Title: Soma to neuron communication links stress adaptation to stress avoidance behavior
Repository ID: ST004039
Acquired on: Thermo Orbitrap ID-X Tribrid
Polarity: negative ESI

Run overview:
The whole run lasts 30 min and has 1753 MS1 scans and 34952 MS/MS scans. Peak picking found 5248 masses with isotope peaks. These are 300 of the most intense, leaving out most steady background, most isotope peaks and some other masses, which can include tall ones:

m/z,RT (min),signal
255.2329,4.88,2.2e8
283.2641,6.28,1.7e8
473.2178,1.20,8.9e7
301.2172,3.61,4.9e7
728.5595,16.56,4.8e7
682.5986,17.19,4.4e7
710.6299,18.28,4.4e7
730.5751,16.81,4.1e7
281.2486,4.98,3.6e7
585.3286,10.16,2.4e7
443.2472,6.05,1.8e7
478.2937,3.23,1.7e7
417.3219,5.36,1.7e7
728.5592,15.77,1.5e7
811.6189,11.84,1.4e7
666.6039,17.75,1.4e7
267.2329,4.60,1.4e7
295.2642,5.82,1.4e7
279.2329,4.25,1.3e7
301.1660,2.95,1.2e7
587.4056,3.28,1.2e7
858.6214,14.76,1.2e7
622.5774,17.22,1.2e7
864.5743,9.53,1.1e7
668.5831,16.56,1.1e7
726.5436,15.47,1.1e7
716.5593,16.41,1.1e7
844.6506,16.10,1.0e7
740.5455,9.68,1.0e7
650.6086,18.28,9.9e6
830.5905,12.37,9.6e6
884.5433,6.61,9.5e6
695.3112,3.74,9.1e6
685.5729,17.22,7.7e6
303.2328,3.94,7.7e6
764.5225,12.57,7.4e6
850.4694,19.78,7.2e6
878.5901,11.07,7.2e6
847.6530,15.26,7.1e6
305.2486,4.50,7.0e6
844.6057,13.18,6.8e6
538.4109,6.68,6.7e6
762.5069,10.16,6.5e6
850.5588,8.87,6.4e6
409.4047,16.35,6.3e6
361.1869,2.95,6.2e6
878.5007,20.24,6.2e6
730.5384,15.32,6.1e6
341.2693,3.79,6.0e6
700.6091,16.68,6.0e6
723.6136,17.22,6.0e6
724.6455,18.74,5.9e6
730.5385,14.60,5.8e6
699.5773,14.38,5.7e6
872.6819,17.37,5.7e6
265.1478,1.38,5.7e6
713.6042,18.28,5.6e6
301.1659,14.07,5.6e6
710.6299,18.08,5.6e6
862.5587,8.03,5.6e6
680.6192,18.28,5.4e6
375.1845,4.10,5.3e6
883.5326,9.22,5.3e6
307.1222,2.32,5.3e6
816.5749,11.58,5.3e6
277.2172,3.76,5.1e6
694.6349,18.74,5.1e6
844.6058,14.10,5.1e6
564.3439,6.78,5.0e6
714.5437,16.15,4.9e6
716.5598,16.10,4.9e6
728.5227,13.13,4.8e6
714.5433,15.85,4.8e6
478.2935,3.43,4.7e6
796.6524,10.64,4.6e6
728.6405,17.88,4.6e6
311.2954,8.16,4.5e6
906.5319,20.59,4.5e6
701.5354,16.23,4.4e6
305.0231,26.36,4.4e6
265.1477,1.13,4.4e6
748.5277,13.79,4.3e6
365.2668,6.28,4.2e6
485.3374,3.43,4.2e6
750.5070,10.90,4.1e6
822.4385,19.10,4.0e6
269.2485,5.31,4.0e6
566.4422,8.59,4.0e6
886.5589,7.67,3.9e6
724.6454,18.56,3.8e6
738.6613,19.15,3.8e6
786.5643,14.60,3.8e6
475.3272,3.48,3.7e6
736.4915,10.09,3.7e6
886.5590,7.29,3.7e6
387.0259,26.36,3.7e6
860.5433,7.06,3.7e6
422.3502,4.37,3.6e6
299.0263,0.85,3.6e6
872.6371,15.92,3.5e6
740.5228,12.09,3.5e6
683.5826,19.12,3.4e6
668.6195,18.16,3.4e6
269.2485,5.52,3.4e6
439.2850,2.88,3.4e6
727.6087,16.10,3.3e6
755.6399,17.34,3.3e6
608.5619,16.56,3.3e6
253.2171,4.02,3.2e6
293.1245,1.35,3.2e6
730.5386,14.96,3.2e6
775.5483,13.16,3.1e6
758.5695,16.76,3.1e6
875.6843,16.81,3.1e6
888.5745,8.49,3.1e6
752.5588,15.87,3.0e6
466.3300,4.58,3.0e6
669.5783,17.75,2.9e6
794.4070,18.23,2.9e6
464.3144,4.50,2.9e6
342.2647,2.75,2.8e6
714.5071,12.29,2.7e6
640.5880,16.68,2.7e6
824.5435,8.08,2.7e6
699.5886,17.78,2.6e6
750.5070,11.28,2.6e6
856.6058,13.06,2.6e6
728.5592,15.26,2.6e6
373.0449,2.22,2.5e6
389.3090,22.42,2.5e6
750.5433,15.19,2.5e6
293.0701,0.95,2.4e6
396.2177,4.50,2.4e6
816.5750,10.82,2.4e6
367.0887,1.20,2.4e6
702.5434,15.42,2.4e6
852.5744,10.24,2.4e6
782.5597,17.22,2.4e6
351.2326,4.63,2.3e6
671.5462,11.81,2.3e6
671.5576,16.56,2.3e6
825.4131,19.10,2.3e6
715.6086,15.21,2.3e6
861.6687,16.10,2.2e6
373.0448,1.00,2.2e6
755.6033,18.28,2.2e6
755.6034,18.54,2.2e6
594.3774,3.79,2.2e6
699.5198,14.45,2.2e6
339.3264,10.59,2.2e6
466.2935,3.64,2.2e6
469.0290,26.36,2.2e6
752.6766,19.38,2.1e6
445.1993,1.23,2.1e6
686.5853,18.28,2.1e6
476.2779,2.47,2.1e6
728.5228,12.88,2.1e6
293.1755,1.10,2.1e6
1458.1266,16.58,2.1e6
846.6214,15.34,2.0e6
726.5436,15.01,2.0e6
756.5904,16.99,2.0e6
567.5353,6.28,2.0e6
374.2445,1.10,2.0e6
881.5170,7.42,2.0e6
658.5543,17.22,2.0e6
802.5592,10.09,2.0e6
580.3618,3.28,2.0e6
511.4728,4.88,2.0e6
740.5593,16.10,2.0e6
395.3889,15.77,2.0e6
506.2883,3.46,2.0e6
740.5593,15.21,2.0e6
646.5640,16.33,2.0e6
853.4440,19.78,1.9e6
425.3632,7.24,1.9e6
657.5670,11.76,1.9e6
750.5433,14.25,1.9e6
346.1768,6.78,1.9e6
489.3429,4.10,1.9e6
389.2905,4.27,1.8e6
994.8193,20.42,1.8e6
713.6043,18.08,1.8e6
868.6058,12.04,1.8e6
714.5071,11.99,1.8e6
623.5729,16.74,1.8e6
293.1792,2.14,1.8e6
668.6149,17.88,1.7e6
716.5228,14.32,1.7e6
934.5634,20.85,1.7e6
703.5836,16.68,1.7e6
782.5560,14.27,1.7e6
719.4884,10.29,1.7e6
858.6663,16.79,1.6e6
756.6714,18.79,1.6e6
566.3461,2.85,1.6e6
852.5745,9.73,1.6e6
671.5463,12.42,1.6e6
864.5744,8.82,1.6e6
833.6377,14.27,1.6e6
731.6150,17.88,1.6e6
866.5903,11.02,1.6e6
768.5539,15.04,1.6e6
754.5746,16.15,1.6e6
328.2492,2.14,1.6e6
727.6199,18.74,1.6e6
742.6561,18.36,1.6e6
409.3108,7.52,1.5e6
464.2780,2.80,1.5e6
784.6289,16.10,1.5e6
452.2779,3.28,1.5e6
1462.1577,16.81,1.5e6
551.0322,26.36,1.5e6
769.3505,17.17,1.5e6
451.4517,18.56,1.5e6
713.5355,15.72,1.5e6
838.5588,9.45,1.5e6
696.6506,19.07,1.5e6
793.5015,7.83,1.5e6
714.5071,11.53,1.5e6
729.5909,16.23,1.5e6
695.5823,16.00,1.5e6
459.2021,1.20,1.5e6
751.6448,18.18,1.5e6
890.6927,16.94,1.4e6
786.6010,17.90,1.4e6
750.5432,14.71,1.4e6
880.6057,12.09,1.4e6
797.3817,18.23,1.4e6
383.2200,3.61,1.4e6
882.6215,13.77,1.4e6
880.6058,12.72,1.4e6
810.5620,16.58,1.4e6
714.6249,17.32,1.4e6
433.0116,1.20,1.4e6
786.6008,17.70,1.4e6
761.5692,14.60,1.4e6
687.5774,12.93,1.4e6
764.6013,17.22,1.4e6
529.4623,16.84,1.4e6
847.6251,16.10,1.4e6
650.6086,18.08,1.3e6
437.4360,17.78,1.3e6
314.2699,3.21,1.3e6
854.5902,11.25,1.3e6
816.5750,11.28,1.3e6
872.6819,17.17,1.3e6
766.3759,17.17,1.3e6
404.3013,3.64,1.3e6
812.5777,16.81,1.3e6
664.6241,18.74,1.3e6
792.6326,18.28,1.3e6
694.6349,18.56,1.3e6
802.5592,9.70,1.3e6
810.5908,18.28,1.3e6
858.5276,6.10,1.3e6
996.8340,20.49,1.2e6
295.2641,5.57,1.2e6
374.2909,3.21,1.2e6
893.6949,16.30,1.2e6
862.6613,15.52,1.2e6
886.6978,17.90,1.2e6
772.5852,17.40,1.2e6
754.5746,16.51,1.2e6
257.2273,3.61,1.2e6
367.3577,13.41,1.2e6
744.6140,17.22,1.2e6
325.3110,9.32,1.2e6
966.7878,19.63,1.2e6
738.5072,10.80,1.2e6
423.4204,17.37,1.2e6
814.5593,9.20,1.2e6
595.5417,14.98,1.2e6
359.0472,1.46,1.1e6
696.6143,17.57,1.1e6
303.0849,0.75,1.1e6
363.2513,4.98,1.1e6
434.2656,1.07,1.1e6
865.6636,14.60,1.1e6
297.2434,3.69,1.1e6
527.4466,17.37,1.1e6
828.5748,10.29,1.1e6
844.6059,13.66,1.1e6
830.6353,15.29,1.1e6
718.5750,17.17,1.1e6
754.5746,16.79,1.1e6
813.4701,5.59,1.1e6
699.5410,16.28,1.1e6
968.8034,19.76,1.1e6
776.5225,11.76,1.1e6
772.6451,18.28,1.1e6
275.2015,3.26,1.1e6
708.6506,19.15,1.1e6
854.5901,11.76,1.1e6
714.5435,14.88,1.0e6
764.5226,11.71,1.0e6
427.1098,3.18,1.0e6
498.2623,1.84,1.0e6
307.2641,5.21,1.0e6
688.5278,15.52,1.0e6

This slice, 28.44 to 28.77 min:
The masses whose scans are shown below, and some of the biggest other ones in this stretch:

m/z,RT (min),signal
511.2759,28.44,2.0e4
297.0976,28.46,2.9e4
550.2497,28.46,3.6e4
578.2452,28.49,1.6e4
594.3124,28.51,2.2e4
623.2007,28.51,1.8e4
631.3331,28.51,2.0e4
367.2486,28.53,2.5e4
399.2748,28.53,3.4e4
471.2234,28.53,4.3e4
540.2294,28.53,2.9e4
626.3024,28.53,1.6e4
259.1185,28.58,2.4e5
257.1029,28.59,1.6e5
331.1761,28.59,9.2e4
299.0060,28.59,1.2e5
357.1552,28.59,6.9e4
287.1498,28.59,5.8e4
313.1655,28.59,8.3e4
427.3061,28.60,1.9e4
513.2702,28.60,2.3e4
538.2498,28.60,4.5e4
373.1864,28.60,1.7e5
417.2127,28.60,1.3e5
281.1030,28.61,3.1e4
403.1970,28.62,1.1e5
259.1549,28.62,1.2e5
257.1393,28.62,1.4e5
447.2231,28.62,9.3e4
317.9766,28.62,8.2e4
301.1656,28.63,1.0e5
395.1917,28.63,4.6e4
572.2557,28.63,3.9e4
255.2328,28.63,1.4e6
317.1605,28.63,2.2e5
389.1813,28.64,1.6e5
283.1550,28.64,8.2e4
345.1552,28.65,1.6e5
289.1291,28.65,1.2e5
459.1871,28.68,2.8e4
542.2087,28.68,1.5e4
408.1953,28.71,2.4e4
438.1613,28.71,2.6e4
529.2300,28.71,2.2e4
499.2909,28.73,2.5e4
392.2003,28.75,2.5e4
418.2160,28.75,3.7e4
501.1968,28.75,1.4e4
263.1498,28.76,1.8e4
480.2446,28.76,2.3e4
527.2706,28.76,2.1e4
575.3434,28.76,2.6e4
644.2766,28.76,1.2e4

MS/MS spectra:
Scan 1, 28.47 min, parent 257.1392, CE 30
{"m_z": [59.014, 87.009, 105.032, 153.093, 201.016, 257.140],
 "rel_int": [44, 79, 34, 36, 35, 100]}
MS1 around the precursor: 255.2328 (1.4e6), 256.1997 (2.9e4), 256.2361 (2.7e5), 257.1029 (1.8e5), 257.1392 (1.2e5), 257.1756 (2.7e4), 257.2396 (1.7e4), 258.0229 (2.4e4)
The ion is C13H21O5-.
Peak assignments: m/z 257.140 C13H21O5- (precursor); m/z 153.093 C9H13O2- (C4H8O3 lost); m/z 87.009 C3H3O3- (C10H18O2 lost); m/z 59.014 C2H3O2- (C11H18O3 lost)

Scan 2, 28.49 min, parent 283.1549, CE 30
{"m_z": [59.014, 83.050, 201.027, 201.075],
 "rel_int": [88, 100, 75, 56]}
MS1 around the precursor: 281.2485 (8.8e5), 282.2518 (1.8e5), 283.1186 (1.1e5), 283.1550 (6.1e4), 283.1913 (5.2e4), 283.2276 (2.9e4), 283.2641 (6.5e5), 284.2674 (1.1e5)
The ion is C15H23O5-.
Peak assignments: m/z 83.050 C5H7O-; m/z 59.014 C2H3O2-

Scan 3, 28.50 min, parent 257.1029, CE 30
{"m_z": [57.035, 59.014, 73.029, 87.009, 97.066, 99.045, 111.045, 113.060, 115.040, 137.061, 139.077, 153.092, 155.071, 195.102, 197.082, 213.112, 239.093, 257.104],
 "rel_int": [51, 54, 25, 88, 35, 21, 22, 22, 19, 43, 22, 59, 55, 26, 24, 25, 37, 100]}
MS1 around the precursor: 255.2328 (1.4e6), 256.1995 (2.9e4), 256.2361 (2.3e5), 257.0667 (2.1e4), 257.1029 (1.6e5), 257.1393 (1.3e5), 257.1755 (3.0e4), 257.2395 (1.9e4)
The ion is C12H17O6-.
Peak assignments: m/z 257.104 C12H17O6- (precursor); m/z 239.093 C12H15O5- (H2O lost); m/z 213.112 C11H17O4- (CO2 lost); m/z 197.082 C10H13O4- (C2H4O2 lost); m/z 195.102 C11H15O3- (CH2O3 lost); m/z 155.071 C8H11O3- (C4H6O3 lost); m/z 153.092 C9H13O2- (C3H4O4 lost); m/z 139.077 C8H11O2- (C4H6O4 lost); m/z 137.061 C8H9O2- (C4H8O4 lost); m/z 115.040 C5H7O3- (C7H10O3 lost); m/z 113.060 C6H9O2- (C6H8O4 lost); m/z 111.045 C6H7O2- (C6H10O4 lost); m/z 99.045 C5H7O2- (C7H10O4 lost); m/z 97.066 C6H9O- (C6H8O5 lost); m/z 87.009 C3H3O3- (C9H14O3 lost); m/z 73.029 C3H5O2- (C9H12O4 lost); m/z 59.014 C2H3O2- (C10H14O4 lost); m/z 57.035 C3H5O-

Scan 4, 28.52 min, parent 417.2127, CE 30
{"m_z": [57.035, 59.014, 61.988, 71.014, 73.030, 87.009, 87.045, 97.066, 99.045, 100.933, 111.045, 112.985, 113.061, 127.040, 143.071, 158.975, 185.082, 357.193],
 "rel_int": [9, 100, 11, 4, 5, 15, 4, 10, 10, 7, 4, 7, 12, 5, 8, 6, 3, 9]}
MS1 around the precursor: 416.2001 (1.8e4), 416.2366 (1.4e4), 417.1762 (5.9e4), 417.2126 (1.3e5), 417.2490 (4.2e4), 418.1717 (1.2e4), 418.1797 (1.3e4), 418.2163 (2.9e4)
Ion formula probably C20H33O9-. A better scan would help confirm this.
Peak assignments: m/z 357.193 C18H29O7- (C2H4O2 lost); m/z 143.071 C7H11O3-; m/z 127.040 C6H7O3-; m/z 113.061 C6H9O2-; m/z 99.045 C5H7O2-; m/z 97.066 C6H9O-; m/z 87.009 C3H3O3-; m/z 73.030 C3H5O2-; m/z 59.014 C2H3O2-; m/z 57.035 C3H5O-

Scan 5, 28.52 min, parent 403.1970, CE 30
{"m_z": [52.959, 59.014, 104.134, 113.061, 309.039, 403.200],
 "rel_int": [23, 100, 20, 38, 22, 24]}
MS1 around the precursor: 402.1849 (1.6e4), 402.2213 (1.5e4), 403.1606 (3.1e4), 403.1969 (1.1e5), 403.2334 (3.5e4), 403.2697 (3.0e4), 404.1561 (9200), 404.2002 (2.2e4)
Ion formula probably C19H31O9-.
Peak assignments: m/z 403.200 C19H31O9- (precursor); m/z 113.061 C6H9O2-; m/z 59.014 C2H3O2-

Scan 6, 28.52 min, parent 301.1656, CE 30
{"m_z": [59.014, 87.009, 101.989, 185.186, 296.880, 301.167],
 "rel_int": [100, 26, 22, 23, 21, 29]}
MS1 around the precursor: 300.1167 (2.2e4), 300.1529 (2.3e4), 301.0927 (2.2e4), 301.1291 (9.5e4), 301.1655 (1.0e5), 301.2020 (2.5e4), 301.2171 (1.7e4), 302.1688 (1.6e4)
The ion is C15H25O6-.
Peak assignments: m/z 301.167 C15H25O6- (precursor); m/z 87.009 C3H3O3-; m/z 59.014 C2H3O2-

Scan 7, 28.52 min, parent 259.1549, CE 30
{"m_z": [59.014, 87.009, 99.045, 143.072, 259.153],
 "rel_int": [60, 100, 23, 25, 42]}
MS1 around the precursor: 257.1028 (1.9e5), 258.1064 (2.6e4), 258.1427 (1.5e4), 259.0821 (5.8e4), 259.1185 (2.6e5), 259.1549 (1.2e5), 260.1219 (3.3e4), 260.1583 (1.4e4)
The ion is C13H23O5-.
Peak assignments: m/z 259.153 C13H23O5- (precursor); m/z 143.072 C7H11O3- (C6H12O2 lost); m/z 99.045 C5H7O2- (C8H16O3 lost); m/z 87.009 C3H3O3- (C10H20O2 lost); m/z 59.014 C2H3O2-

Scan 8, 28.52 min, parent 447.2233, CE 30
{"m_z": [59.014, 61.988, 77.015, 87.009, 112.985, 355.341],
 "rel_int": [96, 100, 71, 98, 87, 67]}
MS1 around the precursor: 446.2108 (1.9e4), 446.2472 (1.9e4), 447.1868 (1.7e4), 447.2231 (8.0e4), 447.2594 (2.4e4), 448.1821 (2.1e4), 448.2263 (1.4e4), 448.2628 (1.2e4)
Ion formula probably C21H35O10-. A better scan would help confirm this. Much of the strong signal is not assigned to this ion.

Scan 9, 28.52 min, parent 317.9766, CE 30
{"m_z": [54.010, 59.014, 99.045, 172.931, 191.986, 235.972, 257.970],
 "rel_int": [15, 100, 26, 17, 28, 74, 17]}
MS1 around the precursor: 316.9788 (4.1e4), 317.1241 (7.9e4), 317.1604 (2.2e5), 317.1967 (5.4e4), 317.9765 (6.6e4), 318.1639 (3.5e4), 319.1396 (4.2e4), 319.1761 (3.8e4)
Likely salt cluster ion: C6H11NO8PNaK-. A better scan would help confirm this. The spectrum may be mixed.

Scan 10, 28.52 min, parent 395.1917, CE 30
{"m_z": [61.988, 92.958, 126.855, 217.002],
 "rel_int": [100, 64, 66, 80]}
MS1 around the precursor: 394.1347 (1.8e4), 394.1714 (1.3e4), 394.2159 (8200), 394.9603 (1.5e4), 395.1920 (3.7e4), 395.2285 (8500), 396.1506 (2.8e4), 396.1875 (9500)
Ion formula probably C17H31O10-. Another ion of the same compound would help confirm this. Much of the strong signal is not assigned to this ion. The spectrum may be mixed.

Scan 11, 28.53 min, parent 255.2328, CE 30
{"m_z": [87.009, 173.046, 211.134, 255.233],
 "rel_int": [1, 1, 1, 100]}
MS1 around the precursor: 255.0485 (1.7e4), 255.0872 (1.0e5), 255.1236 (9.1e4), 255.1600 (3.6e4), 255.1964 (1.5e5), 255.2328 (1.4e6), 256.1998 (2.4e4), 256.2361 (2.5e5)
The ion is C16H31O2-. A better scan would help confirm this.

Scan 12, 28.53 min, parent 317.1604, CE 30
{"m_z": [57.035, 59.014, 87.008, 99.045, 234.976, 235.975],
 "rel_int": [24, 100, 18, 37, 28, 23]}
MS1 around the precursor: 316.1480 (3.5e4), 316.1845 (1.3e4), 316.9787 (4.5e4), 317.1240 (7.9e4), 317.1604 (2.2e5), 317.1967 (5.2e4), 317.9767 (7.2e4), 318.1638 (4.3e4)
Ion formula probably C15H25O7-.
Peak assignments: m/z 99.045 C5H7O2-; m/z 87.008 C3H3O3-; m/z 59.014 C2H3O2-; m/z 57.035 C3H5O-

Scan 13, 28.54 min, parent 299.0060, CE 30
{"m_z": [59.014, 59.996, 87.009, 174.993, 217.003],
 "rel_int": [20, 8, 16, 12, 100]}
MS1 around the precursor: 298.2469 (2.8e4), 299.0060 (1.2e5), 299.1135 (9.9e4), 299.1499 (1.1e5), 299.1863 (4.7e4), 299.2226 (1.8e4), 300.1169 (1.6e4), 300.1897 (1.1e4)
No formula scored well. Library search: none. The spectrum may be mixed.

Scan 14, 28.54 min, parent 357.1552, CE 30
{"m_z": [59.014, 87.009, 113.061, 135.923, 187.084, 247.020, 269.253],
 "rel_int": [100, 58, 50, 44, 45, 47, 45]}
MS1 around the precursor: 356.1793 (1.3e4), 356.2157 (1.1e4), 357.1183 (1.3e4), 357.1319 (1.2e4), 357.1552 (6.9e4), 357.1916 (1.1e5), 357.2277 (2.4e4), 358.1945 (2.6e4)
The ion is C17H25O8-. A better scan would help confirm this. The spectrum may be mixed.
Peak assignments: m/z 113.061 C6H9O2-; m/z 87.009 C3H3O3-; m/z 59.014 C2H3O2-

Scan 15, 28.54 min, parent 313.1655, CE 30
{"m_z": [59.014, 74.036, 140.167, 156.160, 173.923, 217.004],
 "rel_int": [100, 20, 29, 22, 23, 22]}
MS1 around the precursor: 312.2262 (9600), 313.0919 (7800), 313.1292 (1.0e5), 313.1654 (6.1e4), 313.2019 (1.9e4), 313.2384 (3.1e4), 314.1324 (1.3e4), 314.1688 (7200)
The ion is C16H25O6-. A better scan would help confirm this. The spectrum may be mixed.

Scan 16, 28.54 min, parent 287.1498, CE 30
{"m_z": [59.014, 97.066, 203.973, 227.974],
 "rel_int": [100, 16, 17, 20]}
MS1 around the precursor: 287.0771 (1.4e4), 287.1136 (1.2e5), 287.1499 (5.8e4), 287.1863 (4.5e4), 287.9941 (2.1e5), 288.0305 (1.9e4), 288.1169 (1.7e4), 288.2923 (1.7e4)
Ion formula probably C14H23O6-. The spectrum may be mixed.
Peak assignments: m/z 97.066 C6H9O- (C8H14O5 lost); m/z 59.014 C2H3O2-

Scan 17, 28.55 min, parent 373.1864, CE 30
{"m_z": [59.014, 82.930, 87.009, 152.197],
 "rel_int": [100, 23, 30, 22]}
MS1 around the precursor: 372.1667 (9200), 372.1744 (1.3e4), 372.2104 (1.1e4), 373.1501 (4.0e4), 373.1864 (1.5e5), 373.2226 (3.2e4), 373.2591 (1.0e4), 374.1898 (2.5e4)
The ion is C18H29O8-.
Peak assignments: m/z 87.009 C3H3O3-; m/z 59.014 C2H3O2-

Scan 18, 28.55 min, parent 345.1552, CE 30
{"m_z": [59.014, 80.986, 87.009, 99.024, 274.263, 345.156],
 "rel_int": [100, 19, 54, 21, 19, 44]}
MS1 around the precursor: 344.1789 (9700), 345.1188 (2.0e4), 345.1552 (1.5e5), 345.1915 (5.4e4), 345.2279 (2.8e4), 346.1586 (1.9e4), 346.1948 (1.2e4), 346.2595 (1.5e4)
Ion formula probably C16H25O8-.
Peak assignments: m/z 345.156 C16H25O8- (precursor); m/z 87.009 C3H3O3-; m/z 59.014 C2H3O2-

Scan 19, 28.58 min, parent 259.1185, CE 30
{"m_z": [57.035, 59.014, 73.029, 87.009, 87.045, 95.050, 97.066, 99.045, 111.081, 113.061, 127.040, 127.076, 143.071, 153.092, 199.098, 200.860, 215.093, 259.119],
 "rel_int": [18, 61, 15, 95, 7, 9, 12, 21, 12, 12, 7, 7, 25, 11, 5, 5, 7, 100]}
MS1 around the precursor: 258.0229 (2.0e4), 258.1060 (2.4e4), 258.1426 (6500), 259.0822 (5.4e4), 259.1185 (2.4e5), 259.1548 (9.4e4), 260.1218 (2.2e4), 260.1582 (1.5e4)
The ion is C12H19O6-.
Peak assignments: m/z 259.119 C12H19O6- (precursor); m/z 215.093 C10H15O5- (C2H4O lost); m/z 199.098 C10H15O4- (C2H4O2 lost); m/z 153.092 C9H13O2- (C3H6O4 lost); m/z 143.071 C7H11O3- (C5H8O3 lost); m/z 127.076 C7H11O2- (C5H8O4 lost); m/z 127.040 C6H7O3- (C6H12O3 lost); m/z 113.061 C6H9O2- (C6H10O4 lost); m/z 111.081 C7H11O- (C5H8O5 lost); m/z 99.045 C5H7O2- (C7H12O4 lost); m/z 97.066 C6H9O- (C6H10O5 lost); m/z 95.050 C6H7O- (C6H12O5 lost); m/z 87.045 C4H7O2- (C8H12O4 lost); m/z 87.009 C3H3O3- (C9H16O3 lost); m/z 73.029 C3H5O2- (C9H14O4 lost); m/z 59.014 C2H3O2-; m/z 57.035 C3H5O-

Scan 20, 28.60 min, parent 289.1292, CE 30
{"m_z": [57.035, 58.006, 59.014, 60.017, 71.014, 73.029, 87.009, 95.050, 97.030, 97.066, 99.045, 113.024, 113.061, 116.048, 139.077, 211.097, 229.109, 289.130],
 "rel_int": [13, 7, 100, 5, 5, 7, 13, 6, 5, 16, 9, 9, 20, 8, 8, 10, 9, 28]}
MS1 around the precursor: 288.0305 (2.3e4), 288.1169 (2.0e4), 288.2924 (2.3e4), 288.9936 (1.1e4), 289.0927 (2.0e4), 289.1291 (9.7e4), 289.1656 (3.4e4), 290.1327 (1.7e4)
The ion is C13H21O7-.
Peak assignments: m/z 289.130 C13H21O7- (precursor); m/z 211.097 C11H15O4- (C2H6O3 lost); m/z 139.077 C8H11O2- (C5H10O5 lost); m/z 113.061 C6H9O2- (C7H12O5 lost); m/z 113.024 C5H5O3- (C8H16O4 lost); m/z 99.045 C5H7O2- (C8H14O5 lost); m/z 97.066 C6H9O- (C7H12O6 lost); m/z 97.030 C5H5O2- (C8H16O5 lost); m/z 95.050 C6H7O- (C7H14O6 lost); m/z 87.009 C3H3O3-; m/z 73.029 C3H5O2-; m/z 71.014 C3H3O2-; m/z 59.014 C2H3O2-; m/z 57.035 C3H5O-

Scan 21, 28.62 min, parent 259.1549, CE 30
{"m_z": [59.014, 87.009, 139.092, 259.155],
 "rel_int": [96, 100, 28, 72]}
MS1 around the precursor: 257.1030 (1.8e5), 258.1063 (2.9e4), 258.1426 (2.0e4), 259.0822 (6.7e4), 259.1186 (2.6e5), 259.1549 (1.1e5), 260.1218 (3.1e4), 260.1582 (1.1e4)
The ion is C13H23O5-.
Peak assignments: m/z 259.155 C13H23O5- (precursor); m/z 87.009 C3H3O3- (C10H20O2 lost); m/z 59.014 C2H3O2-

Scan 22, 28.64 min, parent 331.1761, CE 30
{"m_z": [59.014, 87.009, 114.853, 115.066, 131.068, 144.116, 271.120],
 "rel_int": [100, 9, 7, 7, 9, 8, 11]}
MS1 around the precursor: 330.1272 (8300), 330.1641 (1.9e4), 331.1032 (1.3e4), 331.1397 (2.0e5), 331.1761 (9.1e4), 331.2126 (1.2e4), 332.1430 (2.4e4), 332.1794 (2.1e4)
The ion is C16H27O7-.
Peak assignments: m/z 87.009 C3H3O3-; m/z 59.014 C2H3O2-

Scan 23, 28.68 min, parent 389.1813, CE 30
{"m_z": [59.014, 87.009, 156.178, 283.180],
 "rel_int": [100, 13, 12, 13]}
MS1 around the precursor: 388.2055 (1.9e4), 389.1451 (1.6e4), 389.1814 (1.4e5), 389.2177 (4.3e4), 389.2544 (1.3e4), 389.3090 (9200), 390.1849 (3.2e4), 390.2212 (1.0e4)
The ion is C18H29O9-.
Peak assignments: m/z 87.009 C3H3O3-; m/z 59.014 C2H3O2-

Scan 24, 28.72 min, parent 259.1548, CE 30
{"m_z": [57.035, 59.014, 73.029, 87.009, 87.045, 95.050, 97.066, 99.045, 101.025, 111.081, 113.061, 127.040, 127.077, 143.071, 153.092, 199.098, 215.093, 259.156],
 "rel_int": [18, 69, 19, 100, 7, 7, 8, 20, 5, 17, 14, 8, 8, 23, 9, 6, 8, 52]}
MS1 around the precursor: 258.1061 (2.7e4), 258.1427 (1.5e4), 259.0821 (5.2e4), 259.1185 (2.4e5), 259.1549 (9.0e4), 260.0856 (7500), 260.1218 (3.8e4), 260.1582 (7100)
The ion is C13H23O5-.
Peak assignments: m/z 259.156 C13H23O5- (precursor); m/z 215.093 C10H15O5- (C3H8 lost); m/z 199.098 C10H15O4- (C3H8O lost); m/z 153.092 C9H13O2- (C4H10O3 lost); m/z 143.071 C7H11O3- (C6H12O2 lost); m/z 127.077 C7H11O2- (C6H12O3 lost); m/z 127.040 C6H7O3- (C7H16O2 lost); m/z 113.061 C6H9O2- (C7H14O3 lost); m/z 111.081 C7H11O- (C6H12O4 lost); m/z 101.025 C4H5O3- (C9H18O2 lost); m/z 99.045 C5H7O2- (C8H16O3 lost); m/z 97.066 C6H9O- (C7H14O4 lost); m/z 95.050 C6H7O- (C7H16O4 lost); m/z 87.045 C4H7O2- (C9H16O3 lost); m/z 87.009 C3H3O3- (C10H20O2 lost); m/z 73.029 C3H5O2- (C10H18O3 lost); m/z 59.014 C2H3O2-; m/z 57.035 C3H5O-

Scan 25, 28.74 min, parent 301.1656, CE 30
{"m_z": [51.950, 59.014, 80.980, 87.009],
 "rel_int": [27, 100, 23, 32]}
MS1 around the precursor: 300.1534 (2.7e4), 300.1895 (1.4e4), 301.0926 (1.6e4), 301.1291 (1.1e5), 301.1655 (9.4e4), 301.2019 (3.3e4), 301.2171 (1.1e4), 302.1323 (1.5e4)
The ion is C15H25O6-.
Peak assignments: m/z 87.009 C3H3O3-; m/z 59.014 C2H3O2-

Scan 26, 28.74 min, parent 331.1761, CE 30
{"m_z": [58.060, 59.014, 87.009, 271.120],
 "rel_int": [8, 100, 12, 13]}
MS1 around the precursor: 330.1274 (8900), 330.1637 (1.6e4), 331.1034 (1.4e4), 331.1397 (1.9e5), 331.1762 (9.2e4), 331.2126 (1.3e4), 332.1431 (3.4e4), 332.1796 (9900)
The ion is C16H27O7-.
Peak assignments: m/z 87.009 C3H3O3-; m/z 59.014 C2H3O2-

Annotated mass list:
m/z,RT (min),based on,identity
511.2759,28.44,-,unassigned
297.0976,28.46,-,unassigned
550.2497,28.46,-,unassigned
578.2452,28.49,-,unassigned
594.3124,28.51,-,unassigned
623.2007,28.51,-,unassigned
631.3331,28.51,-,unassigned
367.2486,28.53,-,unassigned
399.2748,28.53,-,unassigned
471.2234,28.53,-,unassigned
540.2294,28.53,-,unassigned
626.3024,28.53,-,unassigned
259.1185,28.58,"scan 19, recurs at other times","C12H19O6- (perhaps background, or a peak's tail)"
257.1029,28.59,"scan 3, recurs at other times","C12H17O6- (perhaps background, or a peak's tail)"
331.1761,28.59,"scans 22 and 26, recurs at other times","C16H27O7- (perhaps background, or a peak's tail)"
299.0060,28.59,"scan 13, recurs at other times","unassigned (perhaps background, or a peak's tail)"
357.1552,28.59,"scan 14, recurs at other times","probably C17H25O8- (the spectrum may be mixed) (perhaps background, or a peak's tail)"
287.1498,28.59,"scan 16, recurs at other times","tentatively C14H23O6- (the spectrum may be mixed) (perhaps background, or a peak's tail)"
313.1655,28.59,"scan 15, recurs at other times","probably C16H25O6- (the spectrum may be mixed) (perhaps background, or a peak's tail)"
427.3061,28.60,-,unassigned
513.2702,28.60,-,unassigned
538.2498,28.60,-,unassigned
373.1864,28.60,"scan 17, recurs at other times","C18H29O8- (perhaps background, or a peak's tail)"
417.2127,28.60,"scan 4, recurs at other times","tentatively C20H33O9- (perhaps background, or a peak's tail)"
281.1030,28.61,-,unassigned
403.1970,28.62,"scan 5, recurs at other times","tentatively C19H31O9- (perhaps background, or a peak's tail)"
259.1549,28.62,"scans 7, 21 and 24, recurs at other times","C13H23O5- (perhaps background, or a peak's tail)"
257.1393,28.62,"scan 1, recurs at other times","C13H21O5- (perhaps background, or a peak's tail)"
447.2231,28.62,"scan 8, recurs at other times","tentatively C21H35O10- (the spectrum may be mixed) (perhaps background, or a peak's tail)"
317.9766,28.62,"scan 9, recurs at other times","probably a salt cluster ion (perhaps background, or a peak's tail)"
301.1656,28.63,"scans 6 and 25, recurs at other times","C15H25O6- (perhaps background, or a peak's tail)"
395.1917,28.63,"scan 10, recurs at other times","tentatively C17H31O10- (the spectrum may be mixed) (perhaps background, or a peak's tail)"
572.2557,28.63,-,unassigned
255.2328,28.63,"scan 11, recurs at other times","probably C16H31O2- (perhaps background, or a peak's tail)"
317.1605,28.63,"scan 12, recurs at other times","tentatively C15H25O7- (perhaps background, or a peak's tail)"
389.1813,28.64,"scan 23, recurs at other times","C18H29O9- (perhaps background, or a peak's tail)"
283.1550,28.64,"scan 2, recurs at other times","C15H23O5- (perhaps background, or a peak's tail)"
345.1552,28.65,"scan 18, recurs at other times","tentatively C16H25O8- (perhaps background, or a peak's tail)"
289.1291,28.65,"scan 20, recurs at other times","C13H21O7- (perhaps background, or a peak's tail)"
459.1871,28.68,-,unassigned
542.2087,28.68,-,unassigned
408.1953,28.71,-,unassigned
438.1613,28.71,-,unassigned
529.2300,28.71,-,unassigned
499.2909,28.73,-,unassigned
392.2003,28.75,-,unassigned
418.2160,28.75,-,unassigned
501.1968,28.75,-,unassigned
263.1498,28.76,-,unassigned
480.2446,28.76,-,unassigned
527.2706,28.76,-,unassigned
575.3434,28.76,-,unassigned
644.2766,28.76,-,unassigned